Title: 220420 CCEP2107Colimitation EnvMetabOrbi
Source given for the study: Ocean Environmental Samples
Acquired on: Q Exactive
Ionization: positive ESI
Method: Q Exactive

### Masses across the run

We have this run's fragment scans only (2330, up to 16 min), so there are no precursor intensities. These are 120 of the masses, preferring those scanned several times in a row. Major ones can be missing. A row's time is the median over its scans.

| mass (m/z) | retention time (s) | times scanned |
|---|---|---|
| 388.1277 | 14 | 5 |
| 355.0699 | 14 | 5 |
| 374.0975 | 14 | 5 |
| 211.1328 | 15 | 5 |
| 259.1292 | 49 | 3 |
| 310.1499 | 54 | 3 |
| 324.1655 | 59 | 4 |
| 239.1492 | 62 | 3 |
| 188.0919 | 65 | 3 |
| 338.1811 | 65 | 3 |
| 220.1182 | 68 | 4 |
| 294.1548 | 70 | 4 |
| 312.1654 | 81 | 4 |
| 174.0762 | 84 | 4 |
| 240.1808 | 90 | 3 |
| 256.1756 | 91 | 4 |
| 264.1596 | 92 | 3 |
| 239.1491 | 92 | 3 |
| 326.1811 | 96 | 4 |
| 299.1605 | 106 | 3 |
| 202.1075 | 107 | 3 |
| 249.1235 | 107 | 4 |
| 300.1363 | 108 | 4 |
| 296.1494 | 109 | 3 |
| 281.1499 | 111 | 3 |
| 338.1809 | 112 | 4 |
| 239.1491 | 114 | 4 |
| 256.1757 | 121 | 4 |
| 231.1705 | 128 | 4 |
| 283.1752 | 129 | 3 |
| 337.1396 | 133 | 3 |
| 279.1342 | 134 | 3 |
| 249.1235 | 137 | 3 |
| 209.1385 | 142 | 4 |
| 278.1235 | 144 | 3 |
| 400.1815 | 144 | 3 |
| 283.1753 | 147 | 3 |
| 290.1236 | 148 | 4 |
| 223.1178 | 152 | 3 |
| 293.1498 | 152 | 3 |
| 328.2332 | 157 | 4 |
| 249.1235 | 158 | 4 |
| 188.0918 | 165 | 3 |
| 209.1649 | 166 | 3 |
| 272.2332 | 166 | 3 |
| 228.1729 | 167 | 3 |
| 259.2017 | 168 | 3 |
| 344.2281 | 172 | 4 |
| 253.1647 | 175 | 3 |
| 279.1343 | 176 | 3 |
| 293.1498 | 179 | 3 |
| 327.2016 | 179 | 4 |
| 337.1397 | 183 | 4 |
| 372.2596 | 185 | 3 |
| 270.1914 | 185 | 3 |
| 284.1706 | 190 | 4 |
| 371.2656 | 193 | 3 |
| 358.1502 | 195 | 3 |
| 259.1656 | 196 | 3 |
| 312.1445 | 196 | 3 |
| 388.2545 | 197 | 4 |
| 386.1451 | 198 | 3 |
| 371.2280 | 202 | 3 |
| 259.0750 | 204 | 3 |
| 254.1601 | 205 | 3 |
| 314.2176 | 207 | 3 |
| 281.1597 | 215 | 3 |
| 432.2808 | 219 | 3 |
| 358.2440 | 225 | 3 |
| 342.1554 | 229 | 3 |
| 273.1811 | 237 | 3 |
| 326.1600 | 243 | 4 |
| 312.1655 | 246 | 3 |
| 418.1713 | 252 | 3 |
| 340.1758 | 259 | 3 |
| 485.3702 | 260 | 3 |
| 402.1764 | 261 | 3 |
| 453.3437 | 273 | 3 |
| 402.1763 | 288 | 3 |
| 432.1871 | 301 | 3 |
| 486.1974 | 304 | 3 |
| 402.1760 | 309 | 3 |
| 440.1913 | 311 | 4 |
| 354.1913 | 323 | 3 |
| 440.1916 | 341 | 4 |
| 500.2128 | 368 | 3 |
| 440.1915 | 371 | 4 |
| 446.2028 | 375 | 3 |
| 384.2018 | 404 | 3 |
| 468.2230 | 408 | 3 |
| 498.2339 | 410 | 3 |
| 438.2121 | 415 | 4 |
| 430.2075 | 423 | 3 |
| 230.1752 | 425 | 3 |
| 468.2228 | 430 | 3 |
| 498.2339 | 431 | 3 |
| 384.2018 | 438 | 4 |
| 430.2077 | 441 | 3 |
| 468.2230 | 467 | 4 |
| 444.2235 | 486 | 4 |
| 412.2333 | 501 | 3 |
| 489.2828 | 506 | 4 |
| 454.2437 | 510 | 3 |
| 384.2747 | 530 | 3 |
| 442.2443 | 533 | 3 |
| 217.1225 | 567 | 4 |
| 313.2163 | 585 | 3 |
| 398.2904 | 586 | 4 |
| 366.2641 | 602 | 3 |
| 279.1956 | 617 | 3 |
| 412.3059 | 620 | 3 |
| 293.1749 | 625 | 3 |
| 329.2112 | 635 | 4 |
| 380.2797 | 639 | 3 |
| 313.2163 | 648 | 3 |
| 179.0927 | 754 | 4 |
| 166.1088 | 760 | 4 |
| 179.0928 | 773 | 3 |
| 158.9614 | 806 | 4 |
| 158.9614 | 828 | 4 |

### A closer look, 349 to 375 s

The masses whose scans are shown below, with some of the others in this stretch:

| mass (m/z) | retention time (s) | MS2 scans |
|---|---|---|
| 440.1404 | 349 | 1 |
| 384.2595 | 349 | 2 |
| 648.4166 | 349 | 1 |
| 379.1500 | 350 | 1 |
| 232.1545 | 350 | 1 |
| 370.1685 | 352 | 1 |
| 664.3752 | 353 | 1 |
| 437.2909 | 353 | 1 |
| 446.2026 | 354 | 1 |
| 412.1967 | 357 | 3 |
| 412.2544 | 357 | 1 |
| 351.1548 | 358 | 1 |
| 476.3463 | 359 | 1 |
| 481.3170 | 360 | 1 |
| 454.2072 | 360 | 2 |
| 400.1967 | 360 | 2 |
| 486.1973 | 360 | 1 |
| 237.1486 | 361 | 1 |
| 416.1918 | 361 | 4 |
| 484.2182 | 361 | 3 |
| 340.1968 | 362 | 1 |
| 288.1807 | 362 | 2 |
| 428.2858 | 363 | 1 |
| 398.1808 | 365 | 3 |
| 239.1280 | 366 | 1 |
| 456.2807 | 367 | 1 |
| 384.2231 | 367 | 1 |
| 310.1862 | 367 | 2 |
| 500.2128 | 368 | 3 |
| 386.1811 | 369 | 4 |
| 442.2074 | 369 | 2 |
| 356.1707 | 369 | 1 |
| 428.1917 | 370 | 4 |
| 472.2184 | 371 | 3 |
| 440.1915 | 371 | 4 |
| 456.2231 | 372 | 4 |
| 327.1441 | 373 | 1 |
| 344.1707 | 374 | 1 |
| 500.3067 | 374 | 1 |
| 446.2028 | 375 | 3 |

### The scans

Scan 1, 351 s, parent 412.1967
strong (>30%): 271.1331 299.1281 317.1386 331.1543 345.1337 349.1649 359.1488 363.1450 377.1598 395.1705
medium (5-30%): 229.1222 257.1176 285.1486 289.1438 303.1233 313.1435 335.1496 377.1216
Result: Likely formula C20H26O8 ([M+NH4]+, ion C20H30NO8+).
Assigned peaks: 229.1222: C15H17O2+; 271.1331: C17H19O3+; 285.1486: C18H21O3+; 289.1438: C17H21O4+; 299.1281: C18H19O4+; 303.1233: C17H19O5+; 313.1435: C19H21O4+; 317.1386: C18H21O5+; 331.1543: C19H23O5+; 335.1496: C18H23O6+; 345.1337: C19H21O6+; 349.1649: C19H25O6+; 359.1488: C20H23O6+; 363.1450: C19H23O7+; 377.1598: C20H25O7+; 395.1705: C20H27O8+

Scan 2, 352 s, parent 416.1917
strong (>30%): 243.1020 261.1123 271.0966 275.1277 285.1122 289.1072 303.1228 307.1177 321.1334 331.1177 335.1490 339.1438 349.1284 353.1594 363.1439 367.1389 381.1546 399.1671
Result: Likely formula C19H26O9 ([M+NH4]+, ion C19H30NO9+).
Assigned peaks: 271.0966: C16H15O4+; 275.1277: C16H19O4+; 285.1122: C17H17O4+; 289.1072: C16H17O5+; 303.1228: C17H19O5+; 307.1177: C16H19O6+; 321.1334: C17H21O6+; 331.1177: C18H19O6+; 335.1490: C18H23O6+; 339.1438: C17H23O7+; 349.1284: C18H21O7+; 353.1594: C18H25O7+; 363.1439: C19H23O7+; 367.1389: C18H23O8+; 381.1546: C19H25O8+

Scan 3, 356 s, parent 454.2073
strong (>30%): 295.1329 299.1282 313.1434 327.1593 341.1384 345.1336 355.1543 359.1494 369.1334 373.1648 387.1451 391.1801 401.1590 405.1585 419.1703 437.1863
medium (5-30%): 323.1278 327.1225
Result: Likely formula C22H28O9 ([M+NH4]+, ion C22H32NO9+).
Assigned peaks: 295.1329: C19H19O3+; 313.1434: C19H21O4+; 323.1278: C20H19O4+; 327.1225: C19H19O5+; 327.1593: C20H23O4+; 341.1384: C20H21O5+; 345.1336: C19H21O6+; 355.1543: C21H23O5+; 359.1494: C20H23O6+; 369.1334: C21H21O6+; 373.1648: C21H25O6+; 387.1451: C21H23O7+; 401.1590: C22H25O7+; 419.1703: C22H27O8+

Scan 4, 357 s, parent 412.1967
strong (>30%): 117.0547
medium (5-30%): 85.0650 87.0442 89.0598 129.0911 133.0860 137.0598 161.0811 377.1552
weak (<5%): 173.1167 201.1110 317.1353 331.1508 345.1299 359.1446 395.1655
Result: Likely formula C20H26O8 ([M+NH4]+, ion C20H30NO8+).
Assigned peaks: 85.0650: C5H9O+; 87.0442: C4H7O2+; 89.0598: C4H9O2+; 117.0547: C5H9O3+; 129.0911: C7H13O2+; 133.0860: C6H13O3+; 137.0598: C8H9O2+; 161.0811: C7H13O4+; 173.1167: C9H17O3+

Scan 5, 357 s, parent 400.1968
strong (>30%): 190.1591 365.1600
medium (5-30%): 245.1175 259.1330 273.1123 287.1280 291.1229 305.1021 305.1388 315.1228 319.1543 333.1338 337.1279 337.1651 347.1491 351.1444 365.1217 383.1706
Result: The ion is C19H30NO8+.
Assigned peaks: 190.1591: C13H20N+; 259.1330: C16H19O3+; 273.1123: C16H17O4+; 287.1280: C17H19O4+; 291.1229: C16H19O5+; 305.1021: C16H17O6+; 305.1388: C17H21O5+; 315.1228: C18H19O5+; 319.1543: C18H23O5+; 333.1338: C18H21O6+; 337.1279: C17H21O7+; 337.1651: C18H25O6+; 347.1491: C19H23O6+; 351.1444: C18H23O7+; 365.1600: C19H25O7+; 383.1706: C19H27O8+

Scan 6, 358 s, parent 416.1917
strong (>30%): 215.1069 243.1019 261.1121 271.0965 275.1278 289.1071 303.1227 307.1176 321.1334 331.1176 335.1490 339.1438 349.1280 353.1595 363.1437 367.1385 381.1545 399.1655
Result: Likely formula C19H26O9 ([M+NH4]+, ion C19H30NO9+).
Assigned peaks: 215.1069: C14H15O2+; 271.0965: C16H15O4+; 275.1278: C16H19O4+; 289.1071: C16H17O5+; 303.1227: C17H19O5+; 307.1176: C16H19O6+; 321.1334: C17H21O6+; 331.1176: C18H19O6+; 335.1490: C18H23O6+; 339.1438: C17H23O7+; 349.1280: C18H21O7+; 353.1595: C18H25O7+; 363.1437: C19H23O7+; 367.1385: C18H23O8+; 381.1545: C19H25O8+; 399.1655: C19H27O9+

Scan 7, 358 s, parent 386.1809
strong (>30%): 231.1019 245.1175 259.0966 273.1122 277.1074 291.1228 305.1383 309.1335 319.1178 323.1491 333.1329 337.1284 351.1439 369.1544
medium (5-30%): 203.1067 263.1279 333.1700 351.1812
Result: Likely formula C18H24O8 ([M+NH4]+, ion C18H28NO8+).
Assigned peaks: 203.1067: C13H15O2+; 245.1175: C15H17O3+; 259.0966: C15H15O4+; 263.1279: C15H19O4+; 273.1122: C16H17O4+; 277.1074: C15H17O5+; 291.1228: C16H19O5+; 305.1383: C17H21O5+; 309.1335: C16H21O6+; 319.1178: C17H19O6+; 323.1491: C17H23O6+; 333.1329: C18H21O6+; 337.1284: C17H21O7+; 351.1439: C18H23O7+; 369.1544: C18H25O8+

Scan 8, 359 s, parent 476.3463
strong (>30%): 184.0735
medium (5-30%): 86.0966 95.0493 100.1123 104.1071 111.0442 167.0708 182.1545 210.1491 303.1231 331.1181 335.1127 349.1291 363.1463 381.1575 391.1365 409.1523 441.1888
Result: Small ions: 167.0708 C9H11O3+, 111.0442 C6H7O2+, 104.1071 C5H14NO+, 100.1123 C6H14N+, 95.0493 C6H7O+, 86.0966 C5H12N+. No formula scored well. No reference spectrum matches.

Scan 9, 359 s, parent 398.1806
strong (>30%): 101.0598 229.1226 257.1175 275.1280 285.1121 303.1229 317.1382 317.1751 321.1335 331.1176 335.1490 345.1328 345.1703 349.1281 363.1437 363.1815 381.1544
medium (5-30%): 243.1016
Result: Likely formula C19H24O8 ([M+NH4]+, ion C19H28NO8+).
Assigned peaks: 101.0598: C5H9O2+; 229.1226: C15H17O2+; 257.1175: C16H17O3+; 275.1280: C16H19O4+; 285.1121: C17H17O4+; 303.1229: C17H19O5+; 317.1382: C18H21O5+; 321.1335: C17H21O6+; 331.1176: C18H19O6+; 335.1490: C18H23O6+; 345.1328: C19H21O6+; 349.1281: C18H21O7+; 363.1437: C19H23O7+; 381.1544: C19H25O8+

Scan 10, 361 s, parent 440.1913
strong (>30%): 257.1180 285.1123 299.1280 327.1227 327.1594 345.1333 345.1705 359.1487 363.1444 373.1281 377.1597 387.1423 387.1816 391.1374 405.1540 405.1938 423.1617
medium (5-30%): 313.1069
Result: Likely formula C21H26O9 ([M+NH4]+, ion C21H30NO9+).
Assigned peaks: 257.1180: C16H17O3+; 299.1280: C18H19O4+; 313.1069: C18H17O5+; 327.1227: C19H19O5+; 327.1594: C20H23O4+; 345.1333: C19H21O6+; 345.1705: C20H25O5+; 359.1487: C20H23O6+; 363.1444: C19H23O7+; 373.1281: C20H21O7+; 377.1597: C20H25O7+; 405.1540: C21H25O8+

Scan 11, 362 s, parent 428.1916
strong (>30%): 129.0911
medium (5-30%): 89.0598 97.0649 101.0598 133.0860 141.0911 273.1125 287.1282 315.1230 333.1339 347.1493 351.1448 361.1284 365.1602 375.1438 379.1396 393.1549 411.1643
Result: Likely formula C20H26O9 ([M+NH4]+, ion C20H30NO9+).
Assigned peaks: 89.0598: C4H9O2+; 97.0649: C6H9O+; 101.0598: C5H9O2+; 129.0911: C7H13O2+; 133.0860: C6H13O3+; 141.0911: C8H13O2+; 287.1282: C17H19O4+; 315.1230: C18H19O5+; 333.1339: C18H21O6+; 347.1493: C19H23O6+; 351.1448: C18H23O7+; 361.1284: C19H21O7+; 365.1602: C19H25O7+; 375.1438: C20H23O7+; 379.1396: C19H23O8+; 393.1549: C20H25O8+; 411.1643: C20H27O9+

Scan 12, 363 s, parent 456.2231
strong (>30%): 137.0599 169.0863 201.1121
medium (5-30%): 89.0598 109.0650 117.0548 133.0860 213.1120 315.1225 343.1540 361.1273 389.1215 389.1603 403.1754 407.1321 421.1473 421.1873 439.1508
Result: Likely formula C22H30O9 ([M+NH4]+, ion C22H34NO9+).
Assigned peaks: 89.0598: C4H9O2+; 109.0650: C7H9O+; 117.0548: C5H9O3+; 133.0860: C6H13O3+; 137.0599: C8H9O2+; 169.0863: C9H13O3+; 201.1121: C10H17O4+; 213.1120: C11H17O4+; 343.1540: C20H23O5+; 389.1603: C21H25O7+; 403.1754: C22H27O7+; 421.1873: C22H29O8+

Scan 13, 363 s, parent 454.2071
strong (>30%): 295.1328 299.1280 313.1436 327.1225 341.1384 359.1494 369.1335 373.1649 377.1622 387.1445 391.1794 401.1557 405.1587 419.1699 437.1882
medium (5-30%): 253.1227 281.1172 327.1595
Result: The ion is C22H32NO9+.
Assigned peaks: 295.1328: C19H19O3+; 313.1436: C19H21O4+; 327.1225: C19H19O5+; 327.1595: C20H23O4+; 341.1384: C20H21O5+; 359.1494: C20H23O6+; 369.1335: C21H21O6+; 373.1649: C21H25O6+; 387.1445: C21H23O7+; 419.1699: C22H27O8+

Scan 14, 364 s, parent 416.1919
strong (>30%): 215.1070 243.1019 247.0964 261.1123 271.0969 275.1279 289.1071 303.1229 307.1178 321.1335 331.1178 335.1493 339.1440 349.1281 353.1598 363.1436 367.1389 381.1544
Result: Likely formula C19H26O9 ([M+NH4]+, ion C19H30NO9+).
Assigned peaks: 215.1070: C14H15O2+; 271.0969: C16H15O4+; 275.1279: C16H19O4+; 289.1071: C16H17O5+; 303.1229: C17H19O5+; 307.1178: C16H19O6+; 321.1335: C17H21O6+; 331.1178: C18H19O6+; 335.1493: C18H23O6+; 339.1440: C17H23O7+; 349.1281: C18H21O7+; 353.1598: C18H25O7+; 363.1436: C19H23O7+; 367.1389: C18H23O8+; 381.1544: C19H25O8+

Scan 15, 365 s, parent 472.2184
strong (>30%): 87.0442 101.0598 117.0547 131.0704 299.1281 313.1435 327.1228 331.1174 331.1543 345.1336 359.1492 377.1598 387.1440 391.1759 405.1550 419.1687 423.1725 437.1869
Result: The ion is C22H34NO10+.
Assigned peaks: 87.0442: C4H7O2+; 101.0598: C5H9O2+; 117.0547: C5H9O3+; 131.0704: C6H11O3+; 313.1435: C19H21O4+; 327.1228: C19H19O5+; 331.1543: C19H23O5+; 345.1336: C19H21O6+; 359.1492: C20H23O6+; 377.1598: C20H25O7+; 387.1440: C21H23O7+; 391.1759: C21H27O7+; 405.1550: C21H25O8+

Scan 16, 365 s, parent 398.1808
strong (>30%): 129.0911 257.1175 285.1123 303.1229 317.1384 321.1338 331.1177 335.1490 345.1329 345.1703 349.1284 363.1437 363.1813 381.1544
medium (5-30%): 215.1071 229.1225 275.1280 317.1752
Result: Likely formula C19H24O8 ([M+NH4]+, ion C19H28NO8+).
Assigned peaks: 129.0911: C7H13O2+; 215.1071: C14H15O2+; 229.1225: C15H17O2+; 257.1175: C16H17O3+; 275.1280: C16H19O4+; 285.1123: C17H17O4+; 303.1229: C17H19O5+; 317.1384: C18H21O5+; 321.1338: C17H21O6+; 331.1177: C18H19O6+; 335.1490: C18H23O6+; 345.1329: C19H21O6+; 349.1284: C18H21O7+; 363.1437: C19H23O7+; 381.1544: C19H25O8+

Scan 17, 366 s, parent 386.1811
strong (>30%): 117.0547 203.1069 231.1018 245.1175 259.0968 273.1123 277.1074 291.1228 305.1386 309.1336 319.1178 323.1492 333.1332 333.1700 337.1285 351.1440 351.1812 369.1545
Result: Likely formula C18H24O8 ([M+NH4]+, ion C18H28NO8+).
Assigned peaks: 117.0547: C5H9O3+; 203.1069: C13H15O2+; 245.1175: C15H17O3+; 259.0968: C15H15O4+; 273.1123: C16H17O4+; 277.1074: C15H17O5+; 291.1228: C16H19O5+; 305.1386: C17H21O5+; 309.1336: C16H21O6+; 319.1178: C17H19O6+; 323.1492: C17H23O6+; 333.1332: C18H21O6+; 337.1285: C17H21O7+; 351.1440: C18H23O7+; 369.1545: C18H25O8+

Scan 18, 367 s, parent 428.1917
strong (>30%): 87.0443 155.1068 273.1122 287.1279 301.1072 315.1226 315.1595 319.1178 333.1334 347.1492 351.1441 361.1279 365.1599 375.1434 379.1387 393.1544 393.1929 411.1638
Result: Likely formula C20H26O9 ([M+NH4]+, ion C20H30NO9+).
Assigned peaks: 87.0443: C4H7O2+; 155.1068: C9H15O2+; 287.1279: C17H19O4+; 301.1072: C17H17O5+; 315.1226: C18H19O5+; 315.1595: C19H23O4+; 319.1178: C17H19O6+; 333.1334: C18H21O6+; 347.1492: C19H23O6+; 351.1441: C18H23O7+; 361.1279: C19H21O7+; 365.1599: C19H25O7+; 375.1434: C20H23O7+; 379.1387: C19H23O8+; 393.1544: C20H25O8+

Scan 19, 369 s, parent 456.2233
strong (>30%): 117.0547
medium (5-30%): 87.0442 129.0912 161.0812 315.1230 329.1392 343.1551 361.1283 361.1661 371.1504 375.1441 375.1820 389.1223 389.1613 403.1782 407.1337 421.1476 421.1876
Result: Likely formula C22H30O9 ([M+NH4]+, ion C22H34NO9+).
Assigned peaks: 87.0442: C4H7O2+; 117.0547: C5H9O3+; 129.0912: C7H13O2+; 161.0812: C7H13O4+; 329.1392: C19H21O5+; 343.1551: C20H23O5+; 361.1283: C19H21O7+; 361.1661: C20H25O6+; 371.1504: C21H23O6+; 375.1441: C20H23O7+

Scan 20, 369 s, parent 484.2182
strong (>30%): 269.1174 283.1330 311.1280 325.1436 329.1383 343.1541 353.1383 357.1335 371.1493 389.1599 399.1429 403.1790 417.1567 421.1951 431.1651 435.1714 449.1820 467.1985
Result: The ion is C23H34NO10+.
Assigned peaks: 325.1436: C20H21O4+; 343.1541: C20H23O5+; 353.1383: C21H21O5+; 357.1335: C20H21O6+; 371.1493: C21H23O6+; 389.1599: C21H25O7+; 421.1951: C18H31NO10+•; 449.1820: C23H29O9+

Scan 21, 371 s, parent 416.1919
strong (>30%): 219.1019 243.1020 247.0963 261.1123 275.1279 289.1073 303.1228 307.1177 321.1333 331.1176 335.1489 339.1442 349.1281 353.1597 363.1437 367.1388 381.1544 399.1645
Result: Likely formula C19H26O9 ([M+NH4]+, ion C19H30NO9+).
Assigned peaks: 219.1019: C13H15O3+; 275.1279: C16H19O4+; 289.1073: C16H17O5+; 303.1228: C17H19O5+; 307.1177: C16H19O6+; 321.1333: C17H21O6+; 331.1176: C18H19O6+; 335.1489: C18H23O6+; 339.1442: C17H23O7+; 349.1281: C18H21O7+; 353.1597: C18H25O7+; 363.1437: C19H23O7+; 367.1388: C18H23O8+; 381.1544: C19H25O8+; 399.1645: C19H27O9+

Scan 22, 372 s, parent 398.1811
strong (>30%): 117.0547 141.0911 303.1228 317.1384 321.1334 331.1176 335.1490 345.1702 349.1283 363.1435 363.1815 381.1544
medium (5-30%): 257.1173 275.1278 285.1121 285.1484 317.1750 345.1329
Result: Likely formula C19H24O8 ([M+NH4]+, ion C19H28NO8+).
Assigned peaks: 117.0547: C5H9O3+; 141.0911: C8H13O2+; 257.1173: C16H17O3+; 275.1278: C16H19O4+; 285.1121: C17H17O4+; 285.1484: C18H21O3+; 303.1228: C17H19O5+; 317.1384: C18H21O5+; 321.1334: C17H21O6+; 331.1176: C18H19O6+; 335.1490: C18H23O6+; 345.1329: C19H21O6+; 349.1283: C18H21O7+; 363.1435: C19H23O7+; 381.1544: C19H25O8+

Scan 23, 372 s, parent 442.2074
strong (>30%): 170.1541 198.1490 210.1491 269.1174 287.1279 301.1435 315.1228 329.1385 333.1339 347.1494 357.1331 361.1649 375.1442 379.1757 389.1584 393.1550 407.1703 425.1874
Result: The ion is C21H32NO9+.
Assigned peaks: 170.1541: C10H20NO+; 198.1490: C11H20NO2+; 210.1491: C12H20NO2+; 301.1435: C18H21O4+; 315.1228: C18H19O5+; 329.1385: C19H21O5+; 333.1339: C18H21O6+; 347.1494: C19H23O6+; 357.1331: C20H21O6+; 361.1649: C20H25O6+; 375.1442: C20H23O7+; 379.1757: C20H27O7+; 393.1550: C20H25O8+; 407.1703: C21H27O8+

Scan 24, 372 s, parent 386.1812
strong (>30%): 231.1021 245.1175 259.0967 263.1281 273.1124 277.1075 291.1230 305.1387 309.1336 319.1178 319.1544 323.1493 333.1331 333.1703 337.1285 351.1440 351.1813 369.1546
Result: Likely formula C18H24O8 ([M+NH4]+, ion C18H28NO8+).
Assigned peaks: 245.1175: C15H17O3+; 259.0967: C15H15O4+; 263.1281: C15H19O4+; 273.1124: C16H17O4+; 277.1075: C15H17O5+; 291.1230: C16H19O5+; 305.1387: C17H21O5+; 309.1336: C16H21O6+; 319.1178: C17H19O6+; 323.1493: C17H23O6+; 333.1331: C18H21O6+; 337.1285: C17H21O7+; 351.1440: C18H23O7+; 369.1546: C18H25O8+

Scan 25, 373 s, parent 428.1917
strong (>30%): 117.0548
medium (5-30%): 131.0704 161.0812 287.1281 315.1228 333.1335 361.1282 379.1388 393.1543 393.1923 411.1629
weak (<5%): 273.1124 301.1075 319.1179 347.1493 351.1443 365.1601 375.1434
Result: Likely formula C20H26O9 ([M+NH4]+, ion C20H30NO9+).
Assigned peaks: 117.0548: C5H9O3+; 131.0704: C6H11O3+; 161.0812: C7H13O4+; 287.1281: C17H19O4+; 315.1228: C18H19O5+; 333.1335: C18H21O6+; 347.1493: C19H23O6+; 351.1443: C18H23O7+; 361.1282: C19H21O7+; 365.1601: C19H25O7+; 375.1434: C20H23O7+; 379.1388: C19H23O8+; 393.1543: C20H25O8+

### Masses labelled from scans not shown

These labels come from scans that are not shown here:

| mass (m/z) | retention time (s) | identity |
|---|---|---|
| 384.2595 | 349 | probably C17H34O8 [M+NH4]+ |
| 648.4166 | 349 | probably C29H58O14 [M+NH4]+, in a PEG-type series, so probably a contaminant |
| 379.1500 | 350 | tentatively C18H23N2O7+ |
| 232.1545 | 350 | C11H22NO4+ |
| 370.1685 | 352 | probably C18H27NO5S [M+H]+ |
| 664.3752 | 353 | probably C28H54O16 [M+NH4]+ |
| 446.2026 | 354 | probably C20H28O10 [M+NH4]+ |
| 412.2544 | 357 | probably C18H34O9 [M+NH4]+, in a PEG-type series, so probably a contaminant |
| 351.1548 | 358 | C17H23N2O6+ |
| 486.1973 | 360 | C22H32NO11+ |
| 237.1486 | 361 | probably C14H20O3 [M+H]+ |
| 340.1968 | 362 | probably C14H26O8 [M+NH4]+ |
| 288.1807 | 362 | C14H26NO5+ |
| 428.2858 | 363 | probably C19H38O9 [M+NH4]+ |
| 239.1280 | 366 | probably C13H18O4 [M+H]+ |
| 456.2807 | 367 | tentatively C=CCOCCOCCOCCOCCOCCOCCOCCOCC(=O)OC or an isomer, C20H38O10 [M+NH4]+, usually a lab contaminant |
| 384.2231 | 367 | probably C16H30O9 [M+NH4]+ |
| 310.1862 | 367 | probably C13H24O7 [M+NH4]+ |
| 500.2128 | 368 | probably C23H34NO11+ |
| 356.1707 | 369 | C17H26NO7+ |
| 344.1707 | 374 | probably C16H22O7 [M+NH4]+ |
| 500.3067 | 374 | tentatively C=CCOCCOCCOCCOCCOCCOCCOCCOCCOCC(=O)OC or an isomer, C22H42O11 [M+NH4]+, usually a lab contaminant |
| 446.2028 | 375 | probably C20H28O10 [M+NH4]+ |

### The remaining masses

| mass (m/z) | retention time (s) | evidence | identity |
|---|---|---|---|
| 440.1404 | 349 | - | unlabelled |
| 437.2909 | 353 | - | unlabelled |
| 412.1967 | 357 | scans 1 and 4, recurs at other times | probably C20H26O8 [M+NH4]+ (perhaps background, or a peak's tail) |
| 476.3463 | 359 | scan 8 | unlabelled |
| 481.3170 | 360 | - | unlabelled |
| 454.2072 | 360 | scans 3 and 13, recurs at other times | probably C22H28O9 [M+NH4]+ (perhaps background, or a peak's tail) |
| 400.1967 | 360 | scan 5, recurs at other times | C19H30NO8+ (perhaps background, or a peak's tail) |
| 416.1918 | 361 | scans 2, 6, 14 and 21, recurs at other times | probably C19H26O9 [M+NH4]+ (perhaps background, or a peak's tail) |
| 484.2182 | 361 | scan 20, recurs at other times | C23H34NO10+ (perhaps background, or a peak's tail) |
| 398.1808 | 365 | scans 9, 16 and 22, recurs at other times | probably C19H24O8 [M+NH4]+ (perhaps background, or a peak's tail) |
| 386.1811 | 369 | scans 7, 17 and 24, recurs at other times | probably C18H24O8 [M+NH4]+ (perhaps background, or a peak's tail) |
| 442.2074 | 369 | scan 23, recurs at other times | C21H32NO9+ (perhaps background, or a peak's tail) |
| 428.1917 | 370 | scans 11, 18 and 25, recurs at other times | probably C20H26O9 [M+NH4]+ (perhaps background, or a peak's tail) |
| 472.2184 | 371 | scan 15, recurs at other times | C22H34NO10+ (perhaps background, or a peak's tail) |
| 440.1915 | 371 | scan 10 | probably C21H26O9 [M+NH4]+ |
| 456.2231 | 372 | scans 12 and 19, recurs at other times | probably C22H30O9 [M+NH4]+ (perhaps background, or a peak's tail) |
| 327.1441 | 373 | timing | probably [M+H]+ of the molecule that gives 344.1707 (C16H22O7) |

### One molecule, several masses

- At 374 s, 2 masses probably come from one molecule, C16H22O7: 344.1707 [M+NH4]+ and 327.1441 [M+H]+.